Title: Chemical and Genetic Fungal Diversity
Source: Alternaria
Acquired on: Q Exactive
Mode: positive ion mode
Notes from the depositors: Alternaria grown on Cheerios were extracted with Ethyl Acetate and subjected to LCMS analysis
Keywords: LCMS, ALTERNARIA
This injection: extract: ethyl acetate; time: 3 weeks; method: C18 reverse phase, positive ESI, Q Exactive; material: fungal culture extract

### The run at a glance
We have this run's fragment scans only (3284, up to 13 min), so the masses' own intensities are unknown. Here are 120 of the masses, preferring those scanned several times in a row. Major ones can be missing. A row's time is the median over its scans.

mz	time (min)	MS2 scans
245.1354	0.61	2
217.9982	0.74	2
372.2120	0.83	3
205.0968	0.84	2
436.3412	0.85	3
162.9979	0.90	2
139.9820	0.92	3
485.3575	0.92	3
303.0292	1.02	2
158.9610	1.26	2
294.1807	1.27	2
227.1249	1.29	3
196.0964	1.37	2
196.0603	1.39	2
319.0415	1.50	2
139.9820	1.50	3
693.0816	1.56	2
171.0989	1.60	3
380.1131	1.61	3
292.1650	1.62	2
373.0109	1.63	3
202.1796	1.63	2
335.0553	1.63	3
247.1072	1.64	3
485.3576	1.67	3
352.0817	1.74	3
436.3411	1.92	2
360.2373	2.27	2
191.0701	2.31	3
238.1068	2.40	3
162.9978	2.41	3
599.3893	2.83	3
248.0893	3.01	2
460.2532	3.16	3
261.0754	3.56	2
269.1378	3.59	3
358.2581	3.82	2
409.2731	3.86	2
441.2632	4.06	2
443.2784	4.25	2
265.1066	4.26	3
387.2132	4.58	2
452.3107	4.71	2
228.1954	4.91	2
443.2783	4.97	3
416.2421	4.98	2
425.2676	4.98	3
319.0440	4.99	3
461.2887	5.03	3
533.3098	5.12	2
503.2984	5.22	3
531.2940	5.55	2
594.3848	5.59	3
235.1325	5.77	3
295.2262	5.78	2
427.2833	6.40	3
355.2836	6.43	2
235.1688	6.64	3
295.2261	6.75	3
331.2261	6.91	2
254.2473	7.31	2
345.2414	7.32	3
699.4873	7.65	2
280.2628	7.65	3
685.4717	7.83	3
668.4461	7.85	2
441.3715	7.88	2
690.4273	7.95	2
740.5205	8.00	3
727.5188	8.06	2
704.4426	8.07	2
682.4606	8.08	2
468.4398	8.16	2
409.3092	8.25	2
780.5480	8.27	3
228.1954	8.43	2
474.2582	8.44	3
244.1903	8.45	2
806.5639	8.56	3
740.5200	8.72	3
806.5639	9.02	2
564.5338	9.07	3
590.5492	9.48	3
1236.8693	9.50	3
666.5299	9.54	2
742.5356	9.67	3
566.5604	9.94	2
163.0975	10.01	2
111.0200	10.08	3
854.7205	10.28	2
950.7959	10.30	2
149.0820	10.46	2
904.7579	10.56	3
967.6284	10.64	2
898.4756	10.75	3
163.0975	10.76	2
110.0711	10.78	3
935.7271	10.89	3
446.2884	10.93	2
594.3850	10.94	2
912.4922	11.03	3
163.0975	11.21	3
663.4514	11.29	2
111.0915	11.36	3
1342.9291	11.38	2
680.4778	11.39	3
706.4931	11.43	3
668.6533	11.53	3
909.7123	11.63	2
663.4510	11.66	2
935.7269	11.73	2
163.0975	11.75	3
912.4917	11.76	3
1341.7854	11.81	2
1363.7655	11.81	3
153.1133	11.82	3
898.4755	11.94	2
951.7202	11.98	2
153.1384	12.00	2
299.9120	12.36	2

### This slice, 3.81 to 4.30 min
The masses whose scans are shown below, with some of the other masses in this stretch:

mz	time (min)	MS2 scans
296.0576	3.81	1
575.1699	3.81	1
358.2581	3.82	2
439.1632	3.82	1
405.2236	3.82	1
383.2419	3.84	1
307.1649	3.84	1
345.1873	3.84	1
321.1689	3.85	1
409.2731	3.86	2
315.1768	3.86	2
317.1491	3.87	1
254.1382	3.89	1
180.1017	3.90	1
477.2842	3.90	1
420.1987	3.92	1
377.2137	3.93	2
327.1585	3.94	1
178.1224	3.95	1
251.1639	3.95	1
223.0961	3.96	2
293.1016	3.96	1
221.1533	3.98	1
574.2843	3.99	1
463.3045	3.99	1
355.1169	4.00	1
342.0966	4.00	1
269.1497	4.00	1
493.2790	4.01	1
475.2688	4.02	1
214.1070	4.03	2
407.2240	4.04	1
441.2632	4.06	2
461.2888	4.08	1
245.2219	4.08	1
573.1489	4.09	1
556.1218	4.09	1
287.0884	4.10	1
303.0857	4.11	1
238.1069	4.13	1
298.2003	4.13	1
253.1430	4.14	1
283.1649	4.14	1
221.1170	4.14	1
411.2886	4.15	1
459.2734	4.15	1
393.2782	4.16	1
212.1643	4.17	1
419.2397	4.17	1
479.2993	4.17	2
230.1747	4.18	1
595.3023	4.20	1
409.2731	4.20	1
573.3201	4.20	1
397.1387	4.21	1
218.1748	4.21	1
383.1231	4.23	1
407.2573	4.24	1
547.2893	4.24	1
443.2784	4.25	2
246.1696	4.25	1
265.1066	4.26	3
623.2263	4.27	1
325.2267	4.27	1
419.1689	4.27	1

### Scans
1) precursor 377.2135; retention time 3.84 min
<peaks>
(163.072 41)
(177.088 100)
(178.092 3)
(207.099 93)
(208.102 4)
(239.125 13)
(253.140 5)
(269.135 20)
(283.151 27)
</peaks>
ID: C14H28N6O6, [M+H]+, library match (level 2). SMILES COCN(CO)c1nc(N(COC)COC)nc(N(COC)COC)n1.
Peak assignments: m/z 163.072 C6H7N6+; m/z 177.088 C7H9N6+; m/z 207.099 C8H11N6O+; m/z 283.151 C11H19N6O3+

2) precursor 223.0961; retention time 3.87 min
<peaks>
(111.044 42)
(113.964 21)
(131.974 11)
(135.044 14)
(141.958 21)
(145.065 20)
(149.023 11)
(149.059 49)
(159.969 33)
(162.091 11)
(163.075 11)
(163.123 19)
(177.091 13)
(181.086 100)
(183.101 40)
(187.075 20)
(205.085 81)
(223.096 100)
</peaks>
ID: The ion is C12H15O4+.
Peak assignments: m/z 111.044 C6H7O2+; m/z 135.044 C8H7O2+ (loss of C4H8O2); m/z 145.065 C10H9O+ (loss of C2H6O3); m/z 149.023 C8H5O3+ (loss of C4H10O); m/z 149.059 C9H9O2+ (loss of C3H6O2); m/z 163.075 C10H11O2+ (loss of C2H4O2); m/z 177.091 C11H13O2+ (loss of CH2O2); m/z 181.086 C10H13O3+ (loss of C2H2O); m/z 187.075 C12H11O2+ (loss of 2 H2O); m/z 205.085 C12H13O3+ (loss of H2O); m/z 223.096 C12H15O4+ (precursor)

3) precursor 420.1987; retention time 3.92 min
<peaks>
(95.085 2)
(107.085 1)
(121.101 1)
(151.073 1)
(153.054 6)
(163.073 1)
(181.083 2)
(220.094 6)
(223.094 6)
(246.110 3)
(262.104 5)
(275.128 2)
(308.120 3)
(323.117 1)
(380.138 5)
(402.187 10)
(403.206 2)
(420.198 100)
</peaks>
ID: Ion formula probably C20H31NNaO7+.
Peak assignments: m/z 95.085 C7H11+; m/z 107.085 C8H11+; m/z 121.101 C9H13+; m/z 151.073 C7H12NaO2+; m/z 153.054 C8H9O3+; m/z 163.073 C8H12NaO2+; m/z 181.083 C8H14NaO3+; m/z 220.094 C10H15NNaO3+; m/z 223.094 C10H16NaO4+; m/z 246.110 C12H17NNaO3+; m/z 262.104 C12H17NNaO4+; m/z 402.187 C20H29NNaO6+ (loss of H2O); m/z 420.198 C20H31NNaO7+ (precursor)

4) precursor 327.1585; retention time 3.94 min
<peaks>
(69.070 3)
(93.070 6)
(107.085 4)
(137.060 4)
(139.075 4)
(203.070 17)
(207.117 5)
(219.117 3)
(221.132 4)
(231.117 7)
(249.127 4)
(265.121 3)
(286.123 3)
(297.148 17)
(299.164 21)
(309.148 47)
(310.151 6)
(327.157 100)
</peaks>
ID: The ion is C20H23O4+.
Peak assignments: m/z 69.070 C5H9+; m/z 93.070 C7H9+; m/z 107.085 C8H11+; m/z 137.060 C8H9O2+; m/z 139.075 C8H11O2+; m/z 203.070 C12H11O3+; m/z 207.117 C16H15+; m/z 219.117 C17H15+; m/z 221.132 C17H17+; m/z 231.117 C18H15+; m/z 249.127 C18H17O+ (loss of C2H6O3); m/z 265.121 C18H17O2+ (loss of C2H6O2); m/z 297.148 C19H21O3+ (loss of CH2O); m/z 299.164 C19H23O3+ (loss of CO); m/z 309.148 C20H21O3+ (loss of H2O); m/z 327.157 C20H23O4+ (precursor)

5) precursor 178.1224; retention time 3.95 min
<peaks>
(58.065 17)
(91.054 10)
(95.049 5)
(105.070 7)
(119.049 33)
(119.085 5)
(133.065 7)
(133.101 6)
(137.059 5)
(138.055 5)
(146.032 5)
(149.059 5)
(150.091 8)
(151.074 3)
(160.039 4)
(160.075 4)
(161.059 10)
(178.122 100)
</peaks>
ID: The ion is C11H16NO+.
Peak assignments: m/z 58.065 C3H8N+; m/z 91.054 C7H7+ (loss of C4H9NO); m/z 95.049 C6H7O+ (loss of C5H9N); m/z 105.070 C8H9+ (loss of C3H7NO); m/z 119.049 C8H7O+ (loss of C3H9N); m/z 119.085 C9H11+ (loss of C2H5NO); m/z 133.065 C9H9O+ (loss of C2H7N); m/z 133.101 C10H13+ (loss of CH3NO); m/z 150.091 C9H12NO+ (loss of C2H4); m/z 178.122 C11H16NO+ (precursor)
Chance of each structure for C11H16NO [M]+: (2-formylphenyl)methyl-trimethylazanium, C[N+](C)(C)Cc1ccccc1C=O 0.25; trimethyl(phenacyl)azanium, C[N+](C)(C)CC(=O)c1ccccc1 0.04; (3-formylphenyl)methyl-trimethylazanium, C[N+](C)(C)Cc1cccc(C=O)c1 0.03; something else 0.68

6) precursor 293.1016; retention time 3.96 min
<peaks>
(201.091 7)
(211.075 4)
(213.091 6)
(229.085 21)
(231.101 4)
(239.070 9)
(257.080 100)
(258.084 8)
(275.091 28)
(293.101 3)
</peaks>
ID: Level 2: Altenuene | C15H16O6 | [M+H]+ | COc1cc(O)c2c(c1)C1=CC(O)C(O)CC1(C)OC2=O.
Peak assignments: m/z 201.091 C13H13O2+ (loss of C2H4O4); m/z 211.075 C14H11O2+; m/z 213.091 C14H13O2+ (loss of CH4O4); m/z 229.085 C14H13O3+ (loss of CH2O2 + H2O); m/z 231.101 C14H15O3+ (loss of CH2O3); m/z 239.070 C15H11O3+ (loss of 3 H2O); m/z 257.080 C15H13O4+ (loss of 2 H2O); m/z 275.091 C15H15O5+ (loss of H2O); m/z 293.101 C15H17O6+ (precursor)

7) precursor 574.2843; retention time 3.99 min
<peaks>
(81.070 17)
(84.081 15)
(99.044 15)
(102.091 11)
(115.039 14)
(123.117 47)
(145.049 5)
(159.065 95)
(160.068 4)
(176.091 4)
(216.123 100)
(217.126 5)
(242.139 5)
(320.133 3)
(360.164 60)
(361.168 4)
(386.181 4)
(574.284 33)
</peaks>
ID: Ion formula probably C27H44NO12+.
Peak assignments: m/z 81.070 C6H9+; m/z 84.081 C5H10N+; m/z 99.044 C5H7O2+; m/z 102.091 C5H12NO+; m/z 115.039 C5H7O3+; m/z 123.117 C9H15+; m/z 145.049 C6H9O4+; m/z 159.065 C7H11O4+; m/z 216.123 C10H18NO4+; m/z 242.139 C12H20NO4+; m/z 360.164 C16H26NO8+; m/z 574.284 C27H44NO12+ (precursor)

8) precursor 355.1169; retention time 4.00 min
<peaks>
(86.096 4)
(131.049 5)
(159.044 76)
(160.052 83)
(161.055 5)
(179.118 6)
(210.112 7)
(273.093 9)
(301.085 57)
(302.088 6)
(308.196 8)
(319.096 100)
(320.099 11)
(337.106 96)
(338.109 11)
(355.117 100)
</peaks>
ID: The ion is C20H19O6+.
Peak assignments: m/z 131.049 C9H7O+; m/z 159.044 C10H7O2+; m/z 160.052 C10H8O2+•; m/z 301.085 C20H13O3+ (loss of 3 H2O); m/z 319.096 C20H15O4+ (loss of 2 H2O); m/z 337.106 C20H17O5+ (loss of H2O); m/z 355.117 C20H19O6+ (precursor)

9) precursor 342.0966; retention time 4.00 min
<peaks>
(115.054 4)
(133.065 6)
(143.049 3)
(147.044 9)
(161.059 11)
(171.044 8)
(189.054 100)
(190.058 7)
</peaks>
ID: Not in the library, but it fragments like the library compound (COc1cc(C=CC=CC(=O)Nc2ccc(O)cc2C(=O)O)ccc1O) offset by -14.0157 = -CH2. Formula C18H15NO6, [M+H]+. Likely change: one CH2 fewer (demethylated form or lower homolog).
Peak assignments: m/z 115.054 C9H7+; m/z 133.065 C9H9O+; m/z 143.049 C10H7O+; m/z 147.044 C9H7O2+; m/z 161.059 C10H9O2+; m/z 171.044 C11H7O2+; m/z 189.054 C11H9O3+

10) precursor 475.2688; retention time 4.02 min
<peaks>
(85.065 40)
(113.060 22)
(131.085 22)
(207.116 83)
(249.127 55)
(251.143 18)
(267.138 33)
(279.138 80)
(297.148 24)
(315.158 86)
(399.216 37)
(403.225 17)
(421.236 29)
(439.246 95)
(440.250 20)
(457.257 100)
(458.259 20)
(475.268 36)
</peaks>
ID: The ion is C27H39O7+.
Peak assignments: m/z 85.065 C5H9O+; m/z 113.060 C6H9O2+; m/z 131.085 C10H11+; m/z 207.116 C16H15+; m/z 249.127 C18H17O+; m/z 251.143 C18H19O+; m/z 267.138 C18H19O2+; m/z 297.148 C19H21O3+; m/z 315.158 C19H23O4+; m/z 399.216 C24H31O5+ (loss of C3H8O2); m/z 403.225 C27H31O3+; m/z 421.236 C27H33O4+ (loss of 3 H2O); m/z 439.246 C27H35O5+ (loss of 2 H2O); m/z 457.257 C27H37O6+ (loss of H2O); m/z 475.268 C27H39O7+ (precursor)

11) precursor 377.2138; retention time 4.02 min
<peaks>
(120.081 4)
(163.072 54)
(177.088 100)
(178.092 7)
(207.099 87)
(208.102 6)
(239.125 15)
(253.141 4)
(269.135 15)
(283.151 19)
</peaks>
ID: [M+H]+ of C14H28N6O6; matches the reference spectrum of COCN(CO)c1nc(N(COC)COC)nc(N(COC)COC)n1.
Peak assignments: m/z 163.072 C6H7N6+; m/z 177.088 C7H9N6+; m/z 207.099 C8H11N6O+; m/z 283.151 C11H19N6O3+

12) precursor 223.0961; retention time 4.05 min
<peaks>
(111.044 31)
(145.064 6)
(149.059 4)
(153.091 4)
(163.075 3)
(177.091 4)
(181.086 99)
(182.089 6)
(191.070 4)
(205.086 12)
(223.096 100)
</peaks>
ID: The ion is C12H15O4+.
Peak assignments: m/z 111.044 C6H7O2+; m/z 145.064 C10H9O+ (loss of C2H6O3); m/z 149.059 C9H9O2+ (loss of C3H6O2); m/z 181.086 C10H13O3+ (loss of C2H2O); m/z 205.086 C12H13O3+ (loss of H2O); m/z 223.096 C12H15O4+ (precursor)

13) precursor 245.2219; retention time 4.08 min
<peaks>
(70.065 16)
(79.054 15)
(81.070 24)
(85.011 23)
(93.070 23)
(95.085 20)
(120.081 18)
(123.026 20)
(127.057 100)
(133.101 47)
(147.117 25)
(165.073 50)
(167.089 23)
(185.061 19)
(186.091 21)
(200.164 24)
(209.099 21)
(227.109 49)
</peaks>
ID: Losses from the precursor: C2H7N to 200.164. Low-mass fragments fit 95.085 C7H11+, 81.070 C6H9+, 70.065 C4H8N+.

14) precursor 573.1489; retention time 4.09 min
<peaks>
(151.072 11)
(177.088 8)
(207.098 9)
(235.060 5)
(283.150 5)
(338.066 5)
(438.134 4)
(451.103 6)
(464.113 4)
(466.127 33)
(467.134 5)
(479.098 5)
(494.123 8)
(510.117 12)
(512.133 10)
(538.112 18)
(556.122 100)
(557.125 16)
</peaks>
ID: Likely formula C30H21NO10 ([M+NH4]+, ion C30H25N2O10+).
Peak assignments: m/z 235.060 C12H11O5+; m/z 338.066 C18H12NO6+; m/z 438.134 C27H20NO5+; m/z 451.103 C24H19O9+; m/z 464.113 C28H18NO6+; m/z 466.127 C28H20NO6+; m/z 494.123 C29H20NO7+ (loss of CH5NO3); m/z 510.117 C29H20NO8+ (loss of CH5NO2); m/z 512.133 C29H22NO8+ (loss of CH3NO2); m/z 538.112 C30H20NO9+ (loss of H2O + NH3); m/z 556.122 C30H22NO10+ (loss of NH3)

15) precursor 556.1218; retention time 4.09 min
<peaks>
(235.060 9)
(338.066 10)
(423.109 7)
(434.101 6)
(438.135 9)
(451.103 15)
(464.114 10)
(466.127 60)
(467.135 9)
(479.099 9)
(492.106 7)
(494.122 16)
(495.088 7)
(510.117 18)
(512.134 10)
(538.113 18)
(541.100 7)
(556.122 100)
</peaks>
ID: Elutes with scan 14, and the two masses fit one molecule, C30H21NO10, as [M+NH4]+ there and [M+H]+ here. That would make the ion C30H22NO10+.
Peak assignments: m/z 235.060 C12H11O5+; m/z 338.066 C18H12NO6+; m/z 423.109 C26H17NO5+•; m/z 434.101 C27H16NO5+; m/z 451.103 C27H17NO6+•; m/z 466.127 C28H20NO6+ (loss of C2H2O4); m/z 467.135 C28H21NO6+•; m/z 479.099 C28H17NO7+•; m/z 492.106 C29H18NO7+ (loss of CH2O2 + H2O); m/z 494.122 C29H20NO7+ (loss of CH2O3); m/z 510.117 C29H20NO8+ (loss of CH2O2); m/z 512.134 C29H22NO8+ (loss of CO2); m/z 538.113 C30H20NO9+ (loss of H2O); m/z 541.100 C29H19NO10+•; m/z 556.122 C30H22NO10+ (precursor)

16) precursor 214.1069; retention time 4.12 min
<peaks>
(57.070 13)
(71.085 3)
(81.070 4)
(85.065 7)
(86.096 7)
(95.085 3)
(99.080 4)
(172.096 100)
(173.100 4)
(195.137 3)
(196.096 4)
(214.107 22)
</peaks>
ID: The ion is C10H16NO4+.
Peak assignments: m/z 57.070 C4H9+; m/z 85.065 C5H9O+; m/z 86.096 C5H12N+; m/z 99.080 C6H11O+; m/z 172.096 C8H14NO3+ (loss of C2H2O); m/z 196.096 C10H14NO3+ (loss of H2O); m/z 214.107 C10H16NO4+ (precursor)

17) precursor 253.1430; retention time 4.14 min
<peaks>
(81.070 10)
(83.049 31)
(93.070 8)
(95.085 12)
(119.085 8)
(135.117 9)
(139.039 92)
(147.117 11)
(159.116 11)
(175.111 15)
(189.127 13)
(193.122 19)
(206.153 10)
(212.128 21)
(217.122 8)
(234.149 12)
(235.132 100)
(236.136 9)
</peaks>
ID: Likely formula C14H20O4 ([M+H]+, ion C14H21O4+).
Peak assignments: m/z 81.070 C6H9+; m/z 83.049 C5H7O+; m/z 93.070 C7H9+; m/z 95.085 C7H11+; m/z 119.085 C9H11+; m/z 135.117 C10H15+; m/z 139.039 C7H7O3+; m/z 147.117 C11H15+; m/z 159.116 C12H15+ (loss of C2H6O4); m/z 175.111 C12H15O+ (loss of C2H6O3); m/z 189.127 C13H17O+ (loss of CH2O2 + H2O); m/z 193.122 C12H17O2+ (loss of C2H4O2); m/z 217.122 C14H17O2+ (loss of 2 H2O); m/z 235.132 C14H19O3+ (loss of H2O)

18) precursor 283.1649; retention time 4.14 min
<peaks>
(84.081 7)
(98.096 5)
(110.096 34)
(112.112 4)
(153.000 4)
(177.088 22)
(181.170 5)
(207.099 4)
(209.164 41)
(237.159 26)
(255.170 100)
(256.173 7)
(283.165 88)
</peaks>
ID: The ion is C14H23N2O4+. Likely class: Carboxylic acids and derivatives.
Peak assignments: m/z 84.081 C5H10N+; m/z 98.096 C6H12N+; m/z 110.096 C7H12N+; m/z 112.112 C7H14N+; m/z 181.170 C11H21N2+; m/z 209.164 C12H21N2O+ (loss of C2H2O3); m/z 237.159 C13H21N2O2+ (loss of CH2O2); m/z 255.170 C13H23N2O3+ (loss of CO); m/z 283.165 C14H23N2O4+ (precursor)

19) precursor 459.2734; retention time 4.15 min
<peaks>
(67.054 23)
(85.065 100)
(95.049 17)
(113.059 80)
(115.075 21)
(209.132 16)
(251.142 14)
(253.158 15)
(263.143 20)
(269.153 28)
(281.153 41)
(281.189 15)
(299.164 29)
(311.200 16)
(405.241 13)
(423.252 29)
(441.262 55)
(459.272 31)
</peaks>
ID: The ion is C27H39O6+.
Peak assignments: m/z 67.054 C5H7+; m/z 85.065 C5H9O+; m/z 95.049 C6H7O+; m/z 113.059 C6H9O2+; m/z 115.075 C6H11O2+; m/z 209.132 C16H17+; m/z 251.142 C18H19O+; m/z 253.158 C18H21O+; m/z 269.153 C18H21O2+; m/z 281.153 C19H21O2+; m/z 281.189 C20H25O+; m/z 299.164 C19H23O3+; m/z 311.200 C21H27O2+; m/z 405.241 C27H33O3+ (loss of 3 H2O); m/z 423.252 C27H35O4+ (loss of 2 H2O); m/z 441.262 C27H37O5+ (loss of H2O); m/z 459.272 C27H39O6+ (precursor)

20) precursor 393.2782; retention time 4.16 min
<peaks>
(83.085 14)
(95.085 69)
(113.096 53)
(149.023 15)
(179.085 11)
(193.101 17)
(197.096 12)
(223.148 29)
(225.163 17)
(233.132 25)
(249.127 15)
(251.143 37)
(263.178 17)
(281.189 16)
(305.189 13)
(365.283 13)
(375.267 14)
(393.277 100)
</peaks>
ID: Level 4: C27H37O2+.
Peak assignments: m/z 83.085 C6H11+; m/z 95.085 C7H11+; m/z 113.096 C7H13O+; m/z 179.085 C14H11+; m/z 193.101 C15H13+; m/z 197.096 C14H13O+; m/z 223.148 C17H19+; m/z 225.163 C17H21+; m/z 233.132 C18H17+; m/z 249.127 C18H17O+; m/z 251.143 C18H19O+; m/z 263.178 C20H23+; m/z 281.189 C20H25O+; m/z 305.189 C22H25O+ (loss of C5H12O); m/z 365.283 C26H37O+ (loss of CO); m/z 375.267 C27H35O+ (loss of H2O); m/z 393.277 C27H37O2+ (precursor)

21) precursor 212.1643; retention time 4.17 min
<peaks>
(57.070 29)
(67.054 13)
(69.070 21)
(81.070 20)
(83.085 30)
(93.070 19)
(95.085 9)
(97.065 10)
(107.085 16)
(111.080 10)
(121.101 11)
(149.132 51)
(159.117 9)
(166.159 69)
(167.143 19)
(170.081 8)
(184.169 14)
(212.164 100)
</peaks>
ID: Level 3: related to the [M+H-H2O]+ ion of Dodecanedioic acid, O=C(O)CCCCCCCCCCC(=O)O, with +HN -O (-0.9840 Da). That gives C12H22NO2+. Treat the relationship as a lead only.
Peak assignments: m/z 57.070 C4H9+; m/z 67.054 C5H7+; m/z 69.070 C5H9+; m/z 81.070 C6H9+; m/z 83.085 C6H11+; m/z 93.070 C7H9+; m/z 95.085 C7H11+; m/z 97.065 C6H9O+; m/z 107.085 C8H11+; m/z 111.080 C7H11O+; m/z 121.101 C9H13+ (loss of C3H9NO2); m/z 149.132 C11H17+ (loss of CH5NO2); m/z 159.117 C12H15+ (loss of 2 H2O + NH3); m/z 166.159 C11H20N+ (loss of CH2O2); m/z 167.143 C11H19O+ (loss of CH3NO); m/z 212.164 C12H22NO2+ (precursor)

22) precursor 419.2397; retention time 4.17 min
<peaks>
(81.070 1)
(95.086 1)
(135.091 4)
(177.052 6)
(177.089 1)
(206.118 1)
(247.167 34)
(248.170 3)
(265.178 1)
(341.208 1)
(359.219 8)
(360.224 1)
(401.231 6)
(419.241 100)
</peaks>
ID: Likely formula C22H36O6 ([M+Na]+, ion C22H36NaO6+).
Peak assignments: m/z 177.052 C8H10NaO3+; m/z 247.167 C14H24NaO2+; m/z 359.219 C20H32NaO4+ (loss of C2H4O2); m/z 419.241 C22H36NaO6+ (precursor)

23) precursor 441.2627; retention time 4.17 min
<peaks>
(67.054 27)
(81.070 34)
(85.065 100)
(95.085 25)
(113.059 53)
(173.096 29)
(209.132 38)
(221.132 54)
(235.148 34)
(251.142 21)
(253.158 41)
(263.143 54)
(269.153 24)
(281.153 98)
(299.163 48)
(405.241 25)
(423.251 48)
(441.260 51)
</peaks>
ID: The ion is C27H37O5+.
Peak assignments: m/z 67.054 C5H7+; m/z 81.070 C6H9+; m/z 85.065 C5H9O+; m/z 95.085 C7H11+; m/z 113.059 C6H9O2+; m/z 173.096 C12H13O+; m/z 209.132 C16H17+; m/z 221.132 C17H17+; m/z 235.148 C18H19+; m/z 251.142 C18H19O+; m/z 253.158 C18H21O+; m/z 263.143 C19H19O+; m/z 269.153 C18H21O2+; m/z 281.153 C19H21O2+; m/z 299.163 C19H23O3+; m/z 405.241 C27H33O3+ (loss of 2 H2O); m/z 423.251 C27H35O4+ (loss of H2O); m/z 441.260 C27H37O5+ (precursor)

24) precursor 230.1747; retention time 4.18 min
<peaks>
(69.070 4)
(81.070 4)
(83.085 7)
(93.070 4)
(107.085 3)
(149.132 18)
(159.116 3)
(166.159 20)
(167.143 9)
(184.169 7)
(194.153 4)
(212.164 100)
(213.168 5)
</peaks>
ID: Likely formula C12H23NO3 ([M+H]+, ion C12H24NO3+). Likely class: Fatty Acyls.
Peak assignments: m/z 69.070 C5H9+; m/z 81.070 C6H9+; m/z 83.085 C6H11+; m/z 149.132 C11H17+; m/z 166.159 C11H20N+ (loss of CH2O2 + H2O); m/z 167.143 C11H19O+ (loss of CH5NO2); m/z 184.169 C11H22NO+ (loss of CH2O2); m/z 194.153 C12H20NO+ (loss of 2 H2O); m/z 212.164 C12H22NO2+ (loss of H2O)
Chance of each structure for C12H23NO3 [M+H]+: 12-amino-12-oxododecanoic acid, NC(=O)CCCCCCCCCCC(=O)O (in silico) 0.21; something else 0.79

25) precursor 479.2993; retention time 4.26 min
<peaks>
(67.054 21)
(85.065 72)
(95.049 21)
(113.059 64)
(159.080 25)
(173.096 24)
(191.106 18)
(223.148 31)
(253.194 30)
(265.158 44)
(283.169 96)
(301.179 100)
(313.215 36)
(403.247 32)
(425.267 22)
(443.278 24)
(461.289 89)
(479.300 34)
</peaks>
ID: Likely formula C27H42O7 ([M+H]+, ion C27H43O7+).
Peak assignments: m/z 67.054 C5H7+; m/z 85.065 C5H9O+; m/z 95.049 C6H7O+; m/z 113.059 C6H9O2+; m/z 159.080 C11H11O+; m/z 173.096 C12H13O+; m/z 191.106 C12H15O2+; m/z 223.148 C17H19+; m/z 253.194 C19H25+; m/z 301.179 C19H25O3+; m/z 313.215 C21H29O2+; m/z 403.247 C24H35O5+ (loss of C3H8O2); m/z 425.267 C27H37O4+ (loss of 3 H2O); m/z 443.278 C27H39O5+ (loss of 2 H2O); m/z 461.289 C27H41O6+ (loss of H2O); m/z 479.300 C27H43O7+ (precursor)

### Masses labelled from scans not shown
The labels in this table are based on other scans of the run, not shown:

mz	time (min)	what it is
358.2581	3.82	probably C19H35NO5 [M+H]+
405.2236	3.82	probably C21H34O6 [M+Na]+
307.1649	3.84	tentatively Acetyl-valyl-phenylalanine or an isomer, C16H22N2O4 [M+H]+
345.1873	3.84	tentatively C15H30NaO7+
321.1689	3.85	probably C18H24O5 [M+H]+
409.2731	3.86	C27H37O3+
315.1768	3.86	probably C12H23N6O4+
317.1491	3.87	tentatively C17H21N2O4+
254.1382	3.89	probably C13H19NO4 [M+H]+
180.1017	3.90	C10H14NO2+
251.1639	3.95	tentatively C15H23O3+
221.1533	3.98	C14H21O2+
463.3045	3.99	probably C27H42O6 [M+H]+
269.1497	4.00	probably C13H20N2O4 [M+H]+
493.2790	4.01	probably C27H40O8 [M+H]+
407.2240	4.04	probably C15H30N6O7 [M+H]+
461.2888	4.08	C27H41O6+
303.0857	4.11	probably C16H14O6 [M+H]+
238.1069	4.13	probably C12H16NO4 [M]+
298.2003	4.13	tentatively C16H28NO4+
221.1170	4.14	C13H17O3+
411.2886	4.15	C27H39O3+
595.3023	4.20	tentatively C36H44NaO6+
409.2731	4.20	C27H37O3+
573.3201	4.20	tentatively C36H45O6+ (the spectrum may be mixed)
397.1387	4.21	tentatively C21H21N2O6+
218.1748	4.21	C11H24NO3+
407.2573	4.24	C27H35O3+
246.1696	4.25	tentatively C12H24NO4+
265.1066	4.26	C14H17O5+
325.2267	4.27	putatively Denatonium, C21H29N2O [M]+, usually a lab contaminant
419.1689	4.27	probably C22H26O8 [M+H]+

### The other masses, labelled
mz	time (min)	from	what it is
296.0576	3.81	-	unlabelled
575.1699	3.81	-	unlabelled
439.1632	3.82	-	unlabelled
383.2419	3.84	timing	probably [M+H]+ of the molecule that gives 405.2236 (C21H34O6)
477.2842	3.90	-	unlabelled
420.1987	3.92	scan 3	tentatively C20H31NNaO7+
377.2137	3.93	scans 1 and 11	putatively COCN(CO)c1nc(N(COC)COC)nc(N(COC)COC)n1, C14H28N6O6 [M+H]+, usually a lab contaminant
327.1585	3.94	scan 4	C20H23O4+
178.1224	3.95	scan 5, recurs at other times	C11H16NO+ (perhaps background, or a peak's tail)
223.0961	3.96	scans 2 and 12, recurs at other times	C12H15O4+ (perhaps background, or a peak's tail)
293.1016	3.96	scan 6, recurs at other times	putatively Altenuene, C15H16O6 [M+H]+ (perhaps background, or a peak's tail)
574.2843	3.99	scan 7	tentatively C27H44NO12+
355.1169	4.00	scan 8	C20H19O6+
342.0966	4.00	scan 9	probably C18H15NO6 [M+H]+
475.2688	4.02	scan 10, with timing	probably [M+H-H2O]+ of the molecule that gives 493.2790 (C27H40O8)
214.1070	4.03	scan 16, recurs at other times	C10H16NO4+ (perhaps background, or a peak's tail)
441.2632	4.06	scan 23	C27H37O5+
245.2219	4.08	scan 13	unlabelled
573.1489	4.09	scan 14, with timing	probably [M+NH4]+ of the molecule that gives 556.1218 (C30H21NO10)
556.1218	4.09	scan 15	probably C30H21NO10 [M+H]+
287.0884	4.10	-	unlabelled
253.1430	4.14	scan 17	probably C14H20O4 [M+H]+
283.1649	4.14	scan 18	C14H23N2O4+
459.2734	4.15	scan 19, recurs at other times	C27H39O6+ (perhaps background, or a peak's tail)
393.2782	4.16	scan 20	C27H37O2+
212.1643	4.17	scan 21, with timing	probably [M+H-H2O]+ of the molecule that gives 230.1747 (C12H23NO3)
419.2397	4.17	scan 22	probably C22H36O6 [M+Na]+
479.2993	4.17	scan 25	probably C27H42O7 [M+H]+
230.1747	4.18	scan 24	probably C12H23NO3 [M+H]+
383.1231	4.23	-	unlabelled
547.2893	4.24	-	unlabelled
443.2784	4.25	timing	probably [M+H-2H2O]+ of the molecule that gives 479.2993 (C27H42O7)
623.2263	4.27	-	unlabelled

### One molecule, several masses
- At 3.82 min, 2 masses probably come from one molecule, C21H34O6: 405.2236 [M+Na]+ and 383.2419 [M+H]+.
- At 4.01 min, 2 masses probably come from one molecule, C27H40O8: 493.2790 [M+H]+ and 475.2688 [M+H-H2O]+.
- At 4.09 min, 2 masses probably come from one molecule, C30H21NO10: 556.1218 [M+H]+ and 573.1489 [M+NH4]+.
- At 4.17 min, 2 masses probably come from one molecule, C27H42O7: 479.2993 [M+H]+ and 443.2784 [M+H-2H2O]+.
- At 4.18 min, 2 masses probably come from one molecule, C12H23NO3: 230.1747 [M+H]+ and 212.1643 [M+H-H2O]+.